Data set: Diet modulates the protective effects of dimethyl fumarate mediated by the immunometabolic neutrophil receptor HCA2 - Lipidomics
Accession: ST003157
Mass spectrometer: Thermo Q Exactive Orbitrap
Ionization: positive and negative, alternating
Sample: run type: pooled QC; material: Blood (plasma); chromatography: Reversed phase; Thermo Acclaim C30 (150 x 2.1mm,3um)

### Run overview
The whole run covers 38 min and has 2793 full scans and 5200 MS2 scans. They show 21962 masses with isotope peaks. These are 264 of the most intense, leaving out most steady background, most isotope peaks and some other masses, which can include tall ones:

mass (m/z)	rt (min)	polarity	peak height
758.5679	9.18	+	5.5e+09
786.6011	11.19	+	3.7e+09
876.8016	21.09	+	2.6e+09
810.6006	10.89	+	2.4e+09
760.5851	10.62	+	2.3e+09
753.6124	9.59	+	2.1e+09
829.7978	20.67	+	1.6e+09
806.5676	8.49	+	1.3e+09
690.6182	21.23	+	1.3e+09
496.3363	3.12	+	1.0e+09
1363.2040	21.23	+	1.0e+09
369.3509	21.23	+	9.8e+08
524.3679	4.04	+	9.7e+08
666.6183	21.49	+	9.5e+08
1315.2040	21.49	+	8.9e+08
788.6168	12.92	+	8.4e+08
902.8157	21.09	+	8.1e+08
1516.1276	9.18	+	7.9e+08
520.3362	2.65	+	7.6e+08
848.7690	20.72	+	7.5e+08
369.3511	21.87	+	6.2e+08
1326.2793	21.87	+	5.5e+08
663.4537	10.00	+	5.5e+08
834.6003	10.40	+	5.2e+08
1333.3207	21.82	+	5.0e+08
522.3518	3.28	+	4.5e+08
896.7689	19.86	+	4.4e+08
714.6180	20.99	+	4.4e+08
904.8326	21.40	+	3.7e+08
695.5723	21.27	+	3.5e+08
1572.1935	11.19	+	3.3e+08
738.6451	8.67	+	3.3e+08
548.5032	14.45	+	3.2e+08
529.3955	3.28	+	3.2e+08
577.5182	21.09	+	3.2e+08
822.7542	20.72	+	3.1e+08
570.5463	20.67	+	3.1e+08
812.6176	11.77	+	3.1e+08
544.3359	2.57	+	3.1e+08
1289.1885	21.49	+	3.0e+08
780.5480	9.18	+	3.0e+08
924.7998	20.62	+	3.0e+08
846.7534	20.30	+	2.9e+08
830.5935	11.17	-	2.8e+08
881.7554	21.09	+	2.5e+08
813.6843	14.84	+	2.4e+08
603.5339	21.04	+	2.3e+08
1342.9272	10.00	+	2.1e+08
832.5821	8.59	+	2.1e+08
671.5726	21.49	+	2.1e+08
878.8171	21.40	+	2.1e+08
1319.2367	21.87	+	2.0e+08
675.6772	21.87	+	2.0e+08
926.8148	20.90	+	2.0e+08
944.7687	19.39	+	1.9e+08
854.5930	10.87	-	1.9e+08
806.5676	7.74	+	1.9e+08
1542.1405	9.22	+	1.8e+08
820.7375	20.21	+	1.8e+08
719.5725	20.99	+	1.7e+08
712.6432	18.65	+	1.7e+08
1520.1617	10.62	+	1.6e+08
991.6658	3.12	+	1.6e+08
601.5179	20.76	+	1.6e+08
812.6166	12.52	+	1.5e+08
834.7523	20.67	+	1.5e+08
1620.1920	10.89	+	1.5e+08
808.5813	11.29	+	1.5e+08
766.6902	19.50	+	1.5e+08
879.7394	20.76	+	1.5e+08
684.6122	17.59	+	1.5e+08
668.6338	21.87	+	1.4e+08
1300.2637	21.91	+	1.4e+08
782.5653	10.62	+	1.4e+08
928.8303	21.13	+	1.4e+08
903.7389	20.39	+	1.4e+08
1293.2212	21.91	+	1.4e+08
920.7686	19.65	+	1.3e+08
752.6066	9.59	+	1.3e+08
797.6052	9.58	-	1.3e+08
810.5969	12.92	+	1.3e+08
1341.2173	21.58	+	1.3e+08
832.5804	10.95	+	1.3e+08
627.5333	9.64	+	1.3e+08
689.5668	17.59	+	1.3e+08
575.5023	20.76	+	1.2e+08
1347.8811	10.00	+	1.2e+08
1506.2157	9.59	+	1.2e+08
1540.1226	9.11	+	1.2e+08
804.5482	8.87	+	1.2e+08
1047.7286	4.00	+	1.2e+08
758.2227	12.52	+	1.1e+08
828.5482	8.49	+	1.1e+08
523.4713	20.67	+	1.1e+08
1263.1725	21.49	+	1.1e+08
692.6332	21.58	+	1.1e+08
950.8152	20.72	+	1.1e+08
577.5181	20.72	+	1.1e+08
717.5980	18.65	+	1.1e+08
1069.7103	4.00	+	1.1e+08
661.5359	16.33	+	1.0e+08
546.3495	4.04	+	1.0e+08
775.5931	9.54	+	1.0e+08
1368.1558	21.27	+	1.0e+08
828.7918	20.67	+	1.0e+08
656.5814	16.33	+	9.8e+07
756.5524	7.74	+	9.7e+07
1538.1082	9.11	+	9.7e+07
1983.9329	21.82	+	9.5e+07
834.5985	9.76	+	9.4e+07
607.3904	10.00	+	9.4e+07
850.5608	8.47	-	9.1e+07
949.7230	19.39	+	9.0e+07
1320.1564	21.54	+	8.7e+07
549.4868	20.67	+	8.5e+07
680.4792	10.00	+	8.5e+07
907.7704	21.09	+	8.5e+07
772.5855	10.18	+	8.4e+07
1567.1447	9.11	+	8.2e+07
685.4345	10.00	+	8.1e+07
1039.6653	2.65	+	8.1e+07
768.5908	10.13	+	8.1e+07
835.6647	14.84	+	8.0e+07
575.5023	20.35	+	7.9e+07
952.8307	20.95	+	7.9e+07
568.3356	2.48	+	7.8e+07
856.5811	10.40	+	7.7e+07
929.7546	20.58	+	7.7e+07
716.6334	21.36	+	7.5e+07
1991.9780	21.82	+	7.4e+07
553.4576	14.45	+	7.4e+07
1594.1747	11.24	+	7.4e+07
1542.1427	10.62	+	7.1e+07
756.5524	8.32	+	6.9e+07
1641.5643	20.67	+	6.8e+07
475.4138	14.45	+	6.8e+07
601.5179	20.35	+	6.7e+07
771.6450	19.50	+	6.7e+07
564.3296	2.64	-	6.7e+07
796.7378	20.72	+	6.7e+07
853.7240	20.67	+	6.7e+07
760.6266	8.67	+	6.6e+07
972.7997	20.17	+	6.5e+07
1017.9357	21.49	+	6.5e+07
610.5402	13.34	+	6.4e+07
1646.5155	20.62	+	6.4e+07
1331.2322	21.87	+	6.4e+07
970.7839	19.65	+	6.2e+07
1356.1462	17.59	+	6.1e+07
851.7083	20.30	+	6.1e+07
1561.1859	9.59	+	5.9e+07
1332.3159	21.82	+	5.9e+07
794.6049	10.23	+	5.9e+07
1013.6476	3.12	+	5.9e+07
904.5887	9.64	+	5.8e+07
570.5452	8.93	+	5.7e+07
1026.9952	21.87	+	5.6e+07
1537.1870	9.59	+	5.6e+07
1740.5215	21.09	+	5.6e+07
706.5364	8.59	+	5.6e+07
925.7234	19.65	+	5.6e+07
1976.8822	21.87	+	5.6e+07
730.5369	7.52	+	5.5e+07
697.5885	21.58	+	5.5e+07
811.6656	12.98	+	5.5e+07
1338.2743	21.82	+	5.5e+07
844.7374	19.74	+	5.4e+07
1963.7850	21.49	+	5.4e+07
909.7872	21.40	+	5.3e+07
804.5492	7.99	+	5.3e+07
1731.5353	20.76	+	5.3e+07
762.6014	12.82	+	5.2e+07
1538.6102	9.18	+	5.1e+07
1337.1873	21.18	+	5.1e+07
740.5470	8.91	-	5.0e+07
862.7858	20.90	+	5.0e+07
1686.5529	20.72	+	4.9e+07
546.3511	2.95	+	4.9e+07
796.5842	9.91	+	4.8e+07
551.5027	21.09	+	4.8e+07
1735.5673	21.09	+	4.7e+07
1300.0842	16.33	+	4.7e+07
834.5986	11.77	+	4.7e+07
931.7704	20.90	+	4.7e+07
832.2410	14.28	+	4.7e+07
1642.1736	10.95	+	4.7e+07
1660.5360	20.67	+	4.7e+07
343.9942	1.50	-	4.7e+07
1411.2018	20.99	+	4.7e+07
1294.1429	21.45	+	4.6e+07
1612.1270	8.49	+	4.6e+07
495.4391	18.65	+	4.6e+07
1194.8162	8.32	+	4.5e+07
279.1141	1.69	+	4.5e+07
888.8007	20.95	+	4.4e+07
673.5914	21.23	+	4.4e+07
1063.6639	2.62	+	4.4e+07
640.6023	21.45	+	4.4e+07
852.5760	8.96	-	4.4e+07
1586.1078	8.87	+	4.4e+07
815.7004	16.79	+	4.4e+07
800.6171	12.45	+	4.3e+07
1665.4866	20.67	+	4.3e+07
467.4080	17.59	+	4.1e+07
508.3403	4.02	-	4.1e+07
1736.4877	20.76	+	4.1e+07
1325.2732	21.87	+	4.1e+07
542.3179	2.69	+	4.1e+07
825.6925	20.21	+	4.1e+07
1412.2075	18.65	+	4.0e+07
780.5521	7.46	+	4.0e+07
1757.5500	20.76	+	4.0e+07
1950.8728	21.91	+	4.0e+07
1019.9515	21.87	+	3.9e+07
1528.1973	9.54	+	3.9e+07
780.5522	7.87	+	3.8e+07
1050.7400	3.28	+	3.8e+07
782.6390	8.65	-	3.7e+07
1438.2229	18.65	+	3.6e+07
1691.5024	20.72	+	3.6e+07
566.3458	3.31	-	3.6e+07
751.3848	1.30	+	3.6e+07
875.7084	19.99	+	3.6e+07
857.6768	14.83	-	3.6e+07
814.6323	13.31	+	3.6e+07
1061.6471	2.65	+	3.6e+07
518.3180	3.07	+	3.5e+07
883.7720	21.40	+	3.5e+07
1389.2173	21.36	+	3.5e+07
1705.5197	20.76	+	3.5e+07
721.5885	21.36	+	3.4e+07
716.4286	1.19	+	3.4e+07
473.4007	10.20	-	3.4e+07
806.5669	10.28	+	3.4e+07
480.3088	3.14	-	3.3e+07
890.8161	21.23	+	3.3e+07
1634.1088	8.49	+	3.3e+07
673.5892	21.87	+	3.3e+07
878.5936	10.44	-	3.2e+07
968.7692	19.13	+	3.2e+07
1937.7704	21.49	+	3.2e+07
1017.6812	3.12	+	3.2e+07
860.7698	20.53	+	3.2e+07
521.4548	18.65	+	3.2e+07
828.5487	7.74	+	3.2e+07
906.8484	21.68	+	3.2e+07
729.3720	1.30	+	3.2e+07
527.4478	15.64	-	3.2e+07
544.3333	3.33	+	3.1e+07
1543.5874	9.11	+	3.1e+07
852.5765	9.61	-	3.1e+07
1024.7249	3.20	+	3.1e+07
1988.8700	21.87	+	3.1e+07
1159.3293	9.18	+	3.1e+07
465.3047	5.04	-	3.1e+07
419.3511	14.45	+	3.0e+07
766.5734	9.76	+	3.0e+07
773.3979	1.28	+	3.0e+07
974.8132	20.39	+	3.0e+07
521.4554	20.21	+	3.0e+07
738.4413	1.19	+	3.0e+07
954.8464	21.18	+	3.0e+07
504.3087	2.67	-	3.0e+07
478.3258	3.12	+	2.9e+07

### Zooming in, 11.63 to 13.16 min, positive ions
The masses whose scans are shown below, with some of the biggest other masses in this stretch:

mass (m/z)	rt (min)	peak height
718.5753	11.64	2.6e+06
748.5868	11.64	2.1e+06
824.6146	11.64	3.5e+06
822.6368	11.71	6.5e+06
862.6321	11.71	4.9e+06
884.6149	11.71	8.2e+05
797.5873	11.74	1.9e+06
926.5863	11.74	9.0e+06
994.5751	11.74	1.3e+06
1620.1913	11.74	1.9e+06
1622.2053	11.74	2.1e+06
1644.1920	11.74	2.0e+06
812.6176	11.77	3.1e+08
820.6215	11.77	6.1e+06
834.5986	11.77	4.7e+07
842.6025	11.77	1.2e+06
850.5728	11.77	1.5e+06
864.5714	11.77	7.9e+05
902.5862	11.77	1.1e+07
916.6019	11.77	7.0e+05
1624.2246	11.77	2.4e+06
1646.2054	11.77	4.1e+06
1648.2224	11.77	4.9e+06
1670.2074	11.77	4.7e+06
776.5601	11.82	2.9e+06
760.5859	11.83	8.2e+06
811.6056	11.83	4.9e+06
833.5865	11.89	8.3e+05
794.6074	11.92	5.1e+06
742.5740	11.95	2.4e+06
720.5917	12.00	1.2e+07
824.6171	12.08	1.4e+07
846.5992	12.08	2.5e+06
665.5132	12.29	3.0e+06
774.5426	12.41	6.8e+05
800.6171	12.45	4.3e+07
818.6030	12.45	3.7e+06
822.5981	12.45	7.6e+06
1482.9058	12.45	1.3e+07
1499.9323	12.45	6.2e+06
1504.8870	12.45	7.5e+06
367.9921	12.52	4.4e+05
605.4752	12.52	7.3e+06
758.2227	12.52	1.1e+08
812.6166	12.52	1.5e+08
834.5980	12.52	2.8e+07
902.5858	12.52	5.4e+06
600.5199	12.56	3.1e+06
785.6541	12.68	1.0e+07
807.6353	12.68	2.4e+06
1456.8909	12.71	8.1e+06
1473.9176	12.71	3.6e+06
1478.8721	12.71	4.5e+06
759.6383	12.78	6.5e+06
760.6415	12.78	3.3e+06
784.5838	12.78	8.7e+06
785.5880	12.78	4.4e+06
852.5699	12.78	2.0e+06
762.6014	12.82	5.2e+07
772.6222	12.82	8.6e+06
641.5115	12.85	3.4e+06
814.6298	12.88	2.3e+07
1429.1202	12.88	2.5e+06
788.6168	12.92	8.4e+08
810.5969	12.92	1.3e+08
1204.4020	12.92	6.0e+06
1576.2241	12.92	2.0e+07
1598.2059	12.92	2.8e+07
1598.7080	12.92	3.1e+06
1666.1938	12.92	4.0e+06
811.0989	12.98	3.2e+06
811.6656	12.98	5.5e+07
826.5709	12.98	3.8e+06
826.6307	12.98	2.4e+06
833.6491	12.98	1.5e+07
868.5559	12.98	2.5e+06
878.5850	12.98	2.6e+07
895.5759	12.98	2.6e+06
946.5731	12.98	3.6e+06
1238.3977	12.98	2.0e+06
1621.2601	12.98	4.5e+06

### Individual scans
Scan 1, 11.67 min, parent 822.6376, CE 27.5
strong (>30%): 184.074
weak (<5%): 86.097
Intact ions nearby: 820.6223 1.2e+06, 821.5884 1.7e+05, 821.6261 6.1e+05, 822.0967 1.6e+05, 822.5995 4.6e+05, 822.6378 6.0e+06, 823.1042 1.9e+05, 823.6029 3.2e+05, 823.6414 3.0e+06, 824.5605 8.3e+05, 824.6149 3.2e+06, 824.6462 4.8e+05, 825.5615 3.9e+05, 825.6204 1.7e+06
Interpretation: ether phosphatidylcholine; PC O-40:5; C48H88NO7P; [M+H]+. Sum composition; the individual chains are not resolved.
Peak assignments:
  m/z 86.097 C5H12N+
  m/z 184.074 C5H15NO4P+

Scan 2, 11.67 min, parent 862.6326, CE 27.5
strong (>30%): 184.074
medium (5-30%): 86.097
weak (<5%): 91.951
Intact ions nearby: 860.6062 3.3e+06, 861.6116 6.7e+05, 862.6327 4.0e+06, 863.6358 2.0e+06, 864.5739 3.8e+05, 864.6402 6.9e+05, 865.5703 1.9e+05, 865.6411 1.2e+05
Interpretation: PC 42:6, C50H88NO8P, [M+H]+; phosphatidylcholine by its class-specific fragments.
Peak assignments:
  m/z 86.097 C5H12N+
  m/z 184.074 C5H15NO4P+

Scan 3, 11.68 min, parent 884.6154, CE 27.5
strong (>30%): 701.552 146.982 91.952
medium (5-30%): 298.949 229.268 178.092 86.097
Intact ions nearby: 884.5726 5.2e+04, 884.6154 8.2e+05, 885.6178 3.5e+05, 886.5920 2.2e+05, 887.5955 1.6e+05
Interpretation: Elutes with scan 2, and together they fit one molecule, C50H88NO8P, as [M+H]+ there and [M+Na]+ here. Probably PC 42:6, C50H88NO8P, as [M+Na]+. This ion alone may not settle the call. (p = 0.87).
Peak assignments:
  m/z 86.097 C5H12N+
  m/z 146.982 C2H5NaO4P+

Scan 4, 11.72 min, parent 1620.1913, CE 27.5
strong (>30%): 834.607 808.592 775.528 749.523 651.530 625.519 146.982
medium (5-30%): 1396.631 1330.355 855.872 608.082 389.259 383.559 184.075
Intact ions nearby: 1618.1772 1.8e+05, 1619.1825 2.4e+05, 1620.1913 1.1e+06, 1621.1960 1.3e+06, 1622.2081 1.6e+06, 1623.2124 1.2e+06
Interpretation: Best ion formula, uncertain: C92H169N2O16P2+. This ion alone may not settle the call. Much of the strong signal is not assigned to this ion.

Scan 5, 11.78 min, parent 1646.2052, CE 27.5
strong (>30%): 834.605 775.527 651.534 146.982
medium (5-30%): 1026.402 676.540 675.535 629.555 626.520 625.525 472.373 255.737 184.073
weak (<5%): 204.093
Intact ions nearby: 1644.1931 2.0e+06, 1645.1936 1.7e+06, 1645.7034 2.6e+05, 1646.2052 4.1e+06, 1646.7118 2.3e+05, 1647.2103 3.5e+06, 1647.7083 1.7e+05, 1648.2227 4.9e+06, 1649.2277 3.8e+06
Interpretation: Best ion formula, uncertain: C92H172N2NaO16P2+. This ion alone may not settle the call. Much of the strong signal is not assigned to this ion.

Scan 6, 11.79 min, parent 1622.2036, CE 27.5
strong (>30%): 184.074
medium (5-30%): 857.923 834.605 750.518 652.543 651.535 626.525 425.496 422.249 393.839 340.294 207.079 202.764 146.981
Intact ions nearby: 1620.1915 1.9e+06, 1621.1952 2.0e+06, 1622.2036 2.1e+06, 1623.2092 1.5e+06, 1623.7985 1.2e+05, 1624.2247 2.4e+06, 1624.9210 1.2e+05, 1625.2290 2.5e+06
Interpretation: Best ion formula, uncertain: C90H172N2NaO16P2+.

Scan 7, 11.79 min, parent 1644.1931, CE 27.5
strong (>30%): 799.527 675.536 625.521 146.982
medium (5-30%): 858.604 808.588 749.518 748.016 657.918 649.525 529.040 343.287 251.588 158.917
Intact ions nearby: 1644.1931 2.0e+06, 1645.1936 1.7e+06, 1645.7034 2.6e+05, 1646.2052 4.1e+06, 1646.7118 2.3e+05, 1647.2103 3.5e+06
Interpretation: Best ion formula, uncertain: C94H169N2O16P2+. This ion alone may not settle the call. Much of the strong signal is not assigned to this ion.

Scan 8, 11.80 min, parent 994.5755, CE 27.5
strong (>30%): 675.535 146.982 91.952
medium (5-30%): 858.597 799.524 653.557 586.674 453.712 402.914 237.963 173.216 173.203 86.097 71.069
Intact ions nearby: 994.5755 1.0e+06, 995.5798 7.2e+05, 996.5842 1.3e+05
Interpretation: No confident formula. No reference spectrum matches.

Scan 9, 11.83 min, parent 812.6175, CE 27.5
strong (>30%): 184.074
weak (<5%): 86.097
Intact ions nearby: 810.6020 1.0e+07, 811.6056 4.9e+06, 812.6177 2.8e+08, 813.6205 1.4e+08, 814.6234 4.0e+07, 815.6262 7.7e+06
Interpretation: [M+H]+ of PC 38:3, C46H86NO8P. (p = 0.96).
Peak assignments:
  m/z 184.074 C5H15NO4P+

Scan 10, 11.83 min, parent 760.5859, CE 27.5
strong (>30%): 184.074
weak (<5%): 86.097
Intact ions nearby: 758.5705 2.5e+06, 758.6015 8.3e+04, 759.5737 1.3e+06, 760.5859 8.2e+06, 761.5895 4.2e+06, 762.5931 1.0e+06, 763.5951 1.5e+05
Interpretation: Likely formula C42H82NO8P ([M+H]+, ion C42H83NO8P+). (p = 0.91).
Peak assignments:
  m/z 184.074 C5H15NO4P+

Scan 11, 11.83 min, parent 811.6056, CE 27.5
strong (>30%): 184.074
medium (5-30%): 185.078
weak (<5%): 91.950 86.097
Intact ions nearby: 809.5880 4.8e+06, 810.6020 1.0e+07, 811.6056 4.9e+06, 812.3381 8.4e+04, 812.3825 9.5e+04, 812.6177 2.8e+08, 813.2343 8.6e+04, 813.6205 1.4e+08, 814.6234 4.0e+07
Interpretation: Probably PC 38:4, C46H84NO8P, as [M+H]+. The selected precursor is its M+1 isotope peak. (p = 0.81)

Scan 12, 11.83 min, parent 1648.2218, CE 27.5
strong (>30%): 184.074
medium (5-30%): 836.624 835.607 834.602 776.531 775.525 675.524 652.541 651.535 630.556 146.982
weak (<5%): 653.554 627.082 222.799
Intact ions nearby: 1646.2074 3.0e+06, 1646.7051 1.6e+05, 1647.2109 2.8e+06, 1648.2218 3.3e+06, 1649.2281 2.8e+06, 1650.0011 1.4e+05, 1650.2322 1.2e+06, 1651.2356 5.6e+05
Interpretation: Best ion formula, uncertain: C94H173N2O16P2+.
Peak assignments:
  m/z 184.074 C5H15NO4P+

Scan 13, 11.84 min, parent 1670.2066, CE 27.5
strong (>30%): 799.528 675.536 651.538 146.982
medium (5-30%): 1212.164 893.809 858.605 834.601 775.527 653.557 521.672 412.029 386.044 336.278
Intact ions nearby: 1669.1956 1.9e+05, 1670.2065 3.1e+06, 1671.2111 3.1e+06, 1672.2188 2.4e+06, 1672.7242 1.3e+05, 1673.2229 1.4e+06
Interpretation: Best ion formula, uncertain: C94H172N2NaO16P2+. This ion alone may not settle the call. Much of the strong signal is not assigned to this ion.

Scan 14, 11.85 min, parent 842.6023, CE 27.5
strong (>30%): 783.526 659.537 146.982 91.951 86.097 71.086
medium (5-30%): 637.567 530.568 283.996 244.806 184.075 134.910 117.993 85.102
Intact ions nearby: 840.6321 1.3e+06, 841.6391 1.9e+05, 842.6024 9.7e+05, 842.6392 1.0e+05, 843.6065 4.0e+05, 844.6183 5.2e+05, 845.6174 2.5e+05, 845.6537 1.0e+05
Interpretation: Likely formula C48H86NO7P ([M+Na]+, ion C48H86NNaO7P+). (p = 0.73).
Peak assignments:
  m/z 71.086 C5H11+
  m/z 85.102 C6H13+
  m/z 86.097 C5H12N+
  m/z 146.982 C2H5NaO4P+

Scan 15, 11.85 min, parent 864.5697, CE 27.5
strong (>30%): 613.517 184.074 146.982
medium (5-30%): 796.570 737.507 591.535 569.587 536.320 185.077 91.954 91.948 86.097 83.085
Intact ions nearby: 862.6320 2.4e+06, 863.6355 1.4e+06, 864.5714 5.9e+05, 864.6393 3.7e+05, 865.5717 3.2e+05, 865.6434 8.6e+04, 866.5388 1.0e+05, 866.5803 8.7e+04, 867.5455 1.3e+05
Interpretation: No confident formula. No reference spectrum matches.

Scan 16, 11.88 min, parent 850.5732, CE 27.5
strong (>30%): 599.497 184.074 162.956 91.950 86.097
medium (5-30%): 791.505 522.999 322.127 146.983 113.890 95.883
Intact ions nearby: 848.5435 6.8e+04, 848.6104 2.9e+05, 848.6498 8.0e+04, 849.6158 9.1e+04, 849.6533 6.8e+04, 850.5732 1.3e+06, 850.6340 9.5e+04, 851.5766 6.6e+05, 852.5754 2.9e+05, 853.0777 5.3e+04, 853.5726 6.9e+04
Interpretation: Elutes with scan 9, and the two masses fit one molecule, C46H86NO8P, as [M+H]+ there and [M+K]+ here. Probably PC 38:3, C46H86NO8P, as [M+K]+. This ion alone may not settle the call. (p = 0.79).
Peak assignments:
  m/z 86.097 C5H12N+
  m/z 162.956 C2H5KO4P+
  m/z 791.505 C43H77KO8P+

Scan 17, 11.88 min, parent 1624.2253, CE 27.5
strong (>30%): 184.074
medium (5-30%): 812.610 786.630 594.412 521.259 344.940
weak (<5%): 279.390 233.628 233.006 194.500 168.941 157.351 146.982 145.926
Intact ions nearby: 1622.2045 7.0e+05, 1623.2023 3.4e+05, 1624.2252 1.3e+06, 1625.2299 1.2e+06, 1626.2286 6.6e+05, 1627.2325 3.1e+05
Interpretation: Appears at about the same time as scan 9, and together they fit one molecule, C46H86NO8P, as [M+H]+ there and [2M+H]+ here. Probably PC 38:3, C46H86NO8P, as [2M+H]+. This ion alone may not settle the call. (p = 0.77).
Peak assignments:
  m/z 184.074 C5H15NO4P+

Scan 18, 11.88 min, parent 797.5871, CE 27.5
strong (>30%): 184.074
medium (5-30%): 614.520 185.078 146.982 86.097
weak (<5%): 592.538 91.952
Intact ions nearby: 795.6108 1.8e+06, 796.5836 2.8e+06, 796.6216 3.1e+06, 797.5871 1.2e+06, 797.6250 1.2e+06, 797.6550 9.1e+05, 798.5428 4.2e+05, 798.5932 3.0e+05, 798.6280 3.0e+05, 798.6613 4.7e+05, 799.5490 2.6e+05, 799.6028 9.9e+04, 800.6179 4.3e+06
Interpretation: Best ion formula, uncertain: C45H83NO8P+. The spectrum may be mixed.

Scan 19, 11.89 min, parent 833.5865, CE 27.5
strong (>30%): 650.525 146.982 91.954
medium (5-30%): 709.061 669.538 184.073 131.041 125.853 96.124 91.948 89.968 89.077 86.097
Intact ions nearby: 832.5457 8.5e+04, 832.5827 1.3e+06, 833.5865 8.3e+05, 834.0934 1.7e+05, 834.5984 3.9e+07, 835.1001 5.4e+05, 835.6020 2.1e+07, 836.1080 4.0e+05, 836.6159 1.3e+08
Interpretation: Probably PC 38:4, C46H84NO8P, as [M+Na]+. The selected precursor is its M+1 isotope peak. (p = 0.88)

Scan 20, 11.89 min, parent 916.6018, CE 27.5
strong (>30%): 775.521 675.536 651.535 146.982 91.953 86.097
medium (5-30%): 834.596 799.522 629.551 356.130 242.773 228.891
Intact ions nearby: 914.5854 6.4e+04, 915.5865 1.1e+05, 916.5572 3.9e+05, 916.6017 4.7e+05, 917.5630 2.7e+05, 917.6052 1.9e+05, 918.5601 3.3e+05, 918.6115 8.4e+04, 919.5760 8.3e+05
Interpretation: Best ion formula, uncertain: C50H88NNaO10P+. This ion alone may not settle the call. (p = 0.72).
Peak assignments:
  m/z 86.097 C5H12N+
  m/z 146.982 C2H5NaO4P+
  m/z 834.596 C46H86NNaO8P+

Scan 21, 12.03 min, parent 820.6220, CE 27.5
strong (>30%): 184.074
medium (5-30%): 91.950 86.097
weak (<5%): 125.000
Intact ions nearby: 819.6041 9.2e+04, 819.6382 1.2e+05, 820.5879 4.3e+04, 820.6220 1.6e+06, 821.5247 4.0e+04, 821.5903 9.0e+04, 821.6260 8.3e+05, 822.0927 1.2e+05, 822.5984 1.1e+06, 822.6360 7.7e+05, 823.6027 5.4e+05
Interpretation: Elutes with scan 14, and together they fit one molecule, C48H86NO7P, as [M+Na]+ there and [M+H]+ here. [M+H]+ of PC O-40:6, C48H86NO7P (rule-based lipid annotation).
Peak assignments:
  m/z 86.097 C5H12N+
  m/z 184.074 C5H15NO4P+

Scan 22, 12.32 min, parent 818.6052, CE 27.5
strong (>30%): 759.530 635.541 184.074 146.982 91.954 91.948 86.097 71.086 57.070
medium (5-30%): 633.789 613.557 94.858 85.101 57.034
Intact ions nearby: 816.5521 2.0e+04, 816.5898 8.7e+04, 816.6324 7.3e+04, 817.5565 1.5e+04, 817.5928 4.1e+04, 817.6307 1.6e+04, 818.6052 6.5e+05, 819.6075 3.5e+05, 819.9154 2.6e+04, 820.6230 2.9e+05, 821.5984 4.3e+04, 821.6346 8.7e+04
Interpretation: Likely formula C46H86NO7P ([M+Na]+, ion C46H86NNaO7P+). (p = 0.90). Likely class: Glycerophospholipids.
Peak assignments:
  m/z 57.034 C3H5O+
  m/z 57.070 C4H9+
  m/z 71.086 C5H11+
  m/z 85.101 C6H13+
  m/z 86.097 C5H12N+
  m/z 146.982 C2H5NaO4P+
  m/z 759.530 C43H77NaO7P+

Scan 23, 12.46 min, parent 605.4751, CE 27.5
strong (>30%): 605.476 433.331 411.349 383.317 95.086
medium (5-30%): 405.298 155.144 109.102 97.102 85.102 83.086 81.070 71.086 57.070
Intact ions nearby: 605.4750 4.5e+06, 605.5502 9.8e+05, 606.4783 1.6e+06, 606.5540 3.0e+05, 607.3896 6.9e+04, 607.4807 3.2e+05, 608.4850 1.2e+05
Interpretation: Likely formula C35H66O6 ([M+Na]+, ion C35H66NaO6+). (p = 0.99).
Peak assignments:
  m/z 57.070 C4H9+
  m/z 71.086 C5H11+
  m/z 81.070 C6H9+
  m/z 83.086 C6H11+
  m/z 85.102 C6H13+
  m/z 95.086 C7H11+
  m/z 97.102 C7H13+
  m/z 109.102 C8H13+
  m/z 155.144 C10H19O+
  m/z 405.298 C23H42NaO4+
  m/z 433.331 C25H46NaO4+
  m/z 605.476 C35H66NaO6+ (precursor)

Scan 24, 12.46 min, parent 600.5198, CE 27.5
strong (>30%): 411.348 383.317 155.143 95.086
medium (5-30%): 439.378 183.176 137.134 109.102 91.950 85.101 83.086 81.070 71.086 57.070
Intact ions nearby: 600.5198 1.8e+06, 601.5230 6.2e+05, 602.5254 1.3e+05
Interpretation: Elutes with scan 23, and together they fit one molecule, C35H66O6, as [M+Na]+ there and [M+NH4]+ here. [M+NH4]+ of TG 32:0, C35H66O6 (rule-based lipid annotation).
Peak assignments:
  m/z 57.070 C4H9+
  m/z 71.086 C5H11+
  m/z 81.070 C6H9+
  m/z 83.086 C6H11+
  m/z 85.101 C6H13+
  m/z 95.086 C7H11+
  m/z 109.102 C8H13+
  m/z 137.134 C10H17+
  m/z 155.143 C10H19O+
  m/z 183.176 C12H23O+
  m/z 383.317 C23H43O4+
  m/z 411.348 C25H47O4+
  m/z 439.378 C27H51O4+

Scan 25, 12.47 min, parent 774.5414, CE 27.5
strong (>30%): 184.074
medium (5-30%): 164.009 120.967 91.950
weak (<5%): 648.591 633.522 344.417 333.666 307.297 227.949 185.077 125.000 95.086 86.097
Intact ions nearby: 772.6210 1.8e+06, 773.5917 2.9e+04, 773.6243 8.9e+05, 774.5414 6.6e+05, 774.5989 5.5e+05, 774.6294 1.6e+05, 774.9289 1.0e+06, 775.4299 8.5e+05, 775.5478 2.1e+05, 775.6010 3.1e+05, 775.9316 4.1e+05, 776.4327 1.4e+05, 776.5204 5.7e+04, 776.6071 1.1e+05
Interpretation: Ion formula C43H78NNaO7P+; adduct and structure open. (p = 0.92). Likely class: Glycerophospholipids. This ion alone may not settle the call.
Peak assignments:
  m/z 164.009 C2H8NNaO4P+
  m/z 633.522 C41H70NaO3+

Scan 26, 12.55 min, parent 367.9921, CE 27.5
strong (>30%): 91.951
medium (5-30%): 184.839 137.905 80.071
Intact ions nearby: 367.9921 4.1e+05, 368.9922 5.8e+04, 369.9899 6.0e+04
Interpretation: Likely inorganic or metal-containing ion. (p = 0.65)

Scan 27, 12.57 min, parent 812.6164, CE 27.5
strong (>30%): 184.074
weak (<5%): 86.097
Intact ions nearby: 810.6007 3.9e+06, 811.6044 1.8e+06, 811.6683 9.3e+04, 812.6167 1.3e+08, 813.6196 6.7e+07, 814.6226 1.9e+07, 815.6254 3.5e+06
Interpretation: Likely formula C46H86NO8P ([M+H]+, ion C46H87NO8P+). (p = 0.92).
Peak assignments:
  m/z 184.074 C5H15NO4P+

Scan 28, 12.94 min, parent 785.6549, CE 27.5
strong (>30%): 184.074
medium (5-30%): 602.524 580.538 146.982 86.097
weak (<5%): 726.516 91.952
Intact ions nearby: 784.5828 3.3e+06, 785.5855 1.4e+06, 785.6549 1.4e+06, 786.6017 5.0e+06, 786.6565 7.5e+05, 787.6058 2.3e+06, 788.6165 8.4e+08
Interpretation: [M+H]+ of SM 40:2;O2, C45H89N2O6P. (p = 0.92).
Peak assignments:
  m/z 86.097 C5H12N+
  m/z 184.074 C5H15NO4P+

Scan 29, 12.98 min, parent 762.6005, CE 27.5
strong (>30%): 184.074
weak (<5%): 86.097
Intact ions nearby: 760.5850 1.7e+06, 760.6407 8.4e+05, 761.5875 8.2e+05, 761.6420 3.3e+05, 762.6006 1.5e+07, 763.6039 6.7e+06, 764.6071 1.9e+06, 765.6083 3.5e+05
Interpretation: Likely formula C42H84NO8P ([M+H]+, ion C42H85NO8P+). (p = 0.99).
Peak assignments:
  m/z 184.074 C5H15NO4P+

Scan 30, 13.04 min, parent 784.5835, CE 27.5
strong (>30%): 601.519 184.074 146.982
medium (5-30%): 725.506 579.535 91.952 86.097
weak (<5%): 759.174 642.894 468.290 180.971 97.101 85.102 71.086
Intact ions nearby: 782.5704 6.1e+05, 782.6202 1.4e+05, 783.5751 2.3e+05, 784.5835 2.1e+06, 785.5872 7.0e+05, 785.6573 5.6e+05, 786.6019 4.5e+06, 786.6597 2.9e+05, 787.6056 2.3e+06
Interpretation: Appears at about the same time as scan 29, and the two masses fit one molecule, C42H84NO8P, as [M+H]+ there and [M+Na]+ here. That would make the ion C42H84NNaO8P+.
Peak assignments:
  m/z 71.086 C5H11+
  m/z 86.097 C5H12N+
  m/z 97.101 C7H13+
  m/z 146.982 C2H5NaO4P+

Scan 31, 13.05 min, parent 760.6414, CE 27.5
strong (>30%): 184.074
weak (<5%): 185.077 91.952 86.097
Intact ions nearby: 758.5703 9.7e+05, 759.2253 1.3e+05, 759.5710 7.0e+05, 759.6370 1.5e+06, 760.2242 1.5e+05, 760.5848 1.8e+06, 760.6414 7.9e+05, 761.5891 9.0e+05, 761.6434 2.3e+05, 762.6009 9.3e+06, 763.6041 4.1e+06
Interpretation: [M+H]+ of SM 38:1;O2, C43H87N2O6P. The selected precursor is its M+1 isotope peak. (p = 0.93) The spectrum may be mixed.

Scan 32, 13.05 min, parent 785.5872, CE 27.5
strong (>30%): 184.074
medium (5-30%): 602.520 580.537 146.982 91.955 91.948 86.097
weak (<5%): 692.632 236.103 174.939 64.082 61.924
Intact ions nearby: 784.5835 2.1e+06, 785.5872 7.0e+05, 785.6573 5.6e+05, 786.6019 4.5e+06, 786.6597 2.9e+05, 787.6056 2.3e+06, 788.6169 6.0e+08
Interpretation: Best ion formula, uncertain: C42H84NNaO8P+. The selected precursor is its M+1 isotope peak. (p = 0.59)

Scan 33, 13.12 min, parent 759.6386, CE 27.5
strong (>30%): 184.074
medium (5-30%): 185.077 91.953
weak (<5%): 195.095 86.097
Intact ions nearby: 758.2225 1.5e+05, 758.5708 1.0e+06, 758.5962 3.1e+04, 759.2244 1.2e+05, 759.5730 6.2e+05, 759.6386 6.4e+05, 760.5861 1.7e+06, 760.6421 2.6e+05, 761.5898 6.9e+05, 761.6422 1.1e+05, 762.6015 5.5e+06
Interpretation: [M+H]+ of SM 38:1;O2, C43H87N2O6P. (p = 0.99).
Peak assignments:
  m/z 184.074 C5H15NO4P+

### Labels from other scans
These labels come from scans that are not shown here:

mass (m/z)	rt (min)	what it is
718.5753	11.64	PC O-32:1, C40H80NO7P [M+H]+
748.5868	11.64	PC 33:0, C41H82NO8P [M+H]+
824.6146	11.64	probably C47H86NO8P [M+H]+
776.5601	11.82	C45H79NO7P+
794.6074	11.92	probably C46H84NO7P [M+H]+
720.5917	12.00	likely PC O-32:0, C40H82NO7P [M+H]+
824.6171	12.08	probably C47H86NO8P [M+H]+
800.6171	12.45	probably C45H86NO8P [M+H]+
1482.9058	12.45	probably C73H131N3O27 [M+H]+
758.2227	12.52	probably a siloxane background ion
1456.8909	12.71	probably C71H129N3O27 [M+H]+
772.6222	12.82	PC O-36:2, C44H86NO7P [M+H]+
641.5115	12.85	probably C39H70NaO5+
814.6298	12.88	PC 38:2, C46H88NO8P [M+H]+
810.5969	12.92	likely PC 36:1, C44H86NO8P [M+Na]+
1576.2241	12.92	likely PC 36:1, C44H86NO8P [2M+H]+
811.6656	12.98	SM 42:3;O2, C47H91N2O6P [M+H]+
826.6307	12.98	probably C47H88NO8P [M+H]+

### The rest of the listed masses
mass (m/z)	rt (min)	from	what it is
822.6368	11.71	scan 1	PC O-40:5, C48H88NO7P [M+H]+
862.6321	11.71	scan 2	PC 42:6, C50H88NO8P [M+H]+
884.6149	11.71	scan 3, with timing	probably [M+Na]+ of the molecule that gives 862.6321 (PC 42:6)
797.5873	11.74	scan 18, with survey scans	probably an isotope peak of 796.5838
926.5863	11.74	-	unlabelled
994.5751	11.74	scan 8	unlabelled
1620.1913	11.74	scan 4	tentatively C92H169N2O16P2+ (the spectrum may be mixed)
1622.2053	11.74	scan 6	tentatively C90H172N2NaO16P2+
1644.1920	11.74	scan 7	tentatively C94H169N2O16P2+ (the spectrum may be mixed)
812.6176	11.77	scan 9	PC 38:3, C46H86NO8P [M+H]+
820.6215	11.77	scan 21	PC O-40:6, C48H86NO7P [M+H]+
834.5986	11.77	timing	probably [M+Na]+ of the molecule that gives 812.6176 (PC 38:3)
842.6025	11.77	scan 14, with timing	probably [M+Na]+ of the molecule that gives 820.6215 (PC O-40:6)
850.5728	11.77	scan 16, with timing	probably [M+K]+ of the molecule that gives 812.6176 (PC 38:3)
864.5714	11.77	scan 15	unlabelled
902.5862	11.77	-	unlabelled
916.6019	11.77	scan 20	tentatively C50H88NNaO10P+
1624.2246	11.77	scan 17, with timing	probably [2M+H]+ of the molecule that gives 812.6176 (PC 38:3)
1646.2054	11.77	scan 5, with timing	probably [2M+Na]+ of the molecule that gives 812.6176 (PC 38:3)
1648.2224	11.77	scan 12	tentatively C94H173N2O16P2+
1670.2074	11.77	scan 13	tentatively C94H172N2NaO16P2+ (the spectrum may be mixed)
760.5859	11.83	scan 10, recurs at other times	probably C42H82NO8P [M+H]+ (perhaps background, or a peak's tail)
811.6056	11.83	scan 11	perhaps an isotope peak of C46H85NO8P+
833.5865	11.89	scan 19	perhaps an isotope peak of C46H84NNaO8P+
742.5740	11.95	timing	probably [M+Na]+ of the molecule that gives 720.5917 (likely PC O-32:0)
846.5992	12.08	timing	probably [M+Na]+ of the molecule that gives 824.6171 (C47H86NO8P)
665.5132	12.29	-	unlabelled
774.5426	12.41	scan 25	probably C43H78NNaO7P+
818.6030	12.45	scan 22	probably C46H86NO7P [M+Na]+
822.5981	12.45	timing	probably [M+Na]+ of the molecule that gives 800.6171 (C45H86NO8P)
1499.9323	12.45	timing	probably [M+NH4]+ of the molecule that gives 1482.9058 (C73H131N3O27)
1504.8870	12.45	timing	probably [M+Na]+ of the molecule that gives 1482.9058 (C73H131N3O27)
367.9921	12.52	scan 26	probably an inorganic or metal-containing ion
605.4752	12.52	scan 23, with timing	probably [M+Na]+ of the molecule that gives 600.5199 (TG 32:0)
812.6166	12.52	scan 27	probably C46H86NO8P [M+H]+
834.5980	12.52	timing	probably [M+Na]+ of the molecule that gives 812.6166 (C46H86NO8P)
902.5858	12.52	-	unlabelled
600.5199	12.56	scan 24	TG 32:0, C35H66O6 [M+NH4]+
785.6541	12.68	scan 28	SM 40:2;O2, C45H89N2O6P [M+H]+
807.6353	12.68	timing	probably [M+Na]+ of the molecule that gives 785.6541 (SM 40:2;O2)
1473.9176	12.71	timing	probably [M+NH4]+ of the molecule that gives 1456.8909 (C71H129N3O27)
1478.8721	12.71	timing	probably [M+Na]+ of the molecule that gives 1456.8909 (C71H129N3O27)
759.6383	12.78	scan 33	SM 38:1;O2, C43H87N2O6P [M+H]+
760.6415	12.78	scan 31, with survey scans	probably an isotope peak of 759.6383
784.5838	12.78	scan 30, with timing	probably [M+Na]+ of the molecule that gives 762.6014 (C42H84NO8P)
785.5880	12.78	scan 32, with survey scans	probably an isotope peak of 784.5838
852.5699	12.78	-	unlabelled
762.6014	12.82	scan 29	probably C42H84NO8P [M+H]+
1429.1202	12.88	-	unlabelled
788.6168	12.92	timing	probably [M+H]+ of the molecule that gives 810.5969 (likely PC 36:1)
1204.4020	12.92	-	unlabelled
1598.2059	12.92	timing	probably [2M+Na]+ of the molecule that gives 810.5969 (likely PC 36:1)
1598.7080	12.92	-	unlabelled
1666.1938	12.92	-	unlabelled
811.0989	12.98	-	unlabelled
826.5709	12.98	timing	probably [M+K]+ of the molecule that gives 810.5969 (likely PC 36:1)
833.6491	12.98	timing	probably [M+Na]+ of the molecule that gives 811.6656 (SM 42:3;O2)
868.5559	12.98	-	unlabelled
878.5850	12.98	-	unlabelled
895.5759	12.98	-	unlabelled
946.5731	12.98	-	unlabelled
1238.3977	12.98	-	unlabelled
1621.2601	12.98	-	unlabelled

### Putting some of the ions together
- At 11.71 min, 2 masses probably come from one molecule, PC 42:6 (C50H88NO8P): 862.6321 [M+H]+ and 884.6149 [M+Na]+.
- At 11.77 min, 5 masses probably come from one molecule, PC 38:3 (C46H86NO8P): 812.6176 [M+H]+, 834.5986 [M+Na]+, 850.5728 [M+K]+, 1624.2246 [2M+H]+ and 1646.2054 [2M+Na]+.
- At 11.77 min, 2 masses probably come from one molecule, PC O-40:6 (C48H86NO7P): 820.6215 [M+H]+ and 842.6025 [M+Na]+.
- At 12.00 min, 2 masses probably come from one molecule, likely PC O-32:0 (C40H82NO7P): 720.5917 [M+H]+ and 742.5740 [M+Na]+.
- At 12.08 min, 2 masses probably come from one molecule, C47H86NO8P: 824.6171 [M+H]+ and 846.5992 [M+Na]+.
- At 12.45 min, 2 masses probably come from one molecule, C45H86NO8P: 800.6171 [M+H]+ and 822.5981 [M+Na]+.
- At 12.45 min, 3 masses probably come from one molecule, C73H131N3O27: 1482.9058 [M+H]+, 1504.8870 [M+Na]+ and 1499.9323 [M+NH4]+.
- At 12.52 min, 2 masses probably come from one molecule, C46H86NO8P: 812.6166 [M+H]+ and 834.5980 [M+Na]+.
- At 12.56 min, 2 masses probably come from one molecule, TG 32:0 (C35H66O6): 600.5199 [M+NH4]+ and 605.4752 [M+Na]+.
- At 12.68 min, 2 masses probably come from one molecule, SM 40:2;O2 (C45H89N2O6P): 785.6541 [M+H]+ and 807.6353 [M+Na]+.
- At 12.71 min, 3 masses probably come from one molecule, C71H129N3O27: 1456.8909 [M+H]+, 1478.8721 [M+Na]+ and 1473.9176 [M+NH4]+.
- At 12.82 min, 2 masses probably come from one molecule, C42H84NO8P: 762.6014 [M+H]+ and 784.5838 [M+Na]+.
- At 12.92 min, 4 masses probably come from one molecule, likely PC 36:1 (C44H86NO8P): 810.5969 [M+Na]+, 788.6168 [M+H]+, 826.5709 [M+K]+ and 1598.2059 [2M+Na]+.
- At 12.98 min, 2 masses probably come from one molecule, SM 42:3;O2 (C47H91N2O6P): 811.6656 [M+H]+ and 833.6491 [M+Na]+.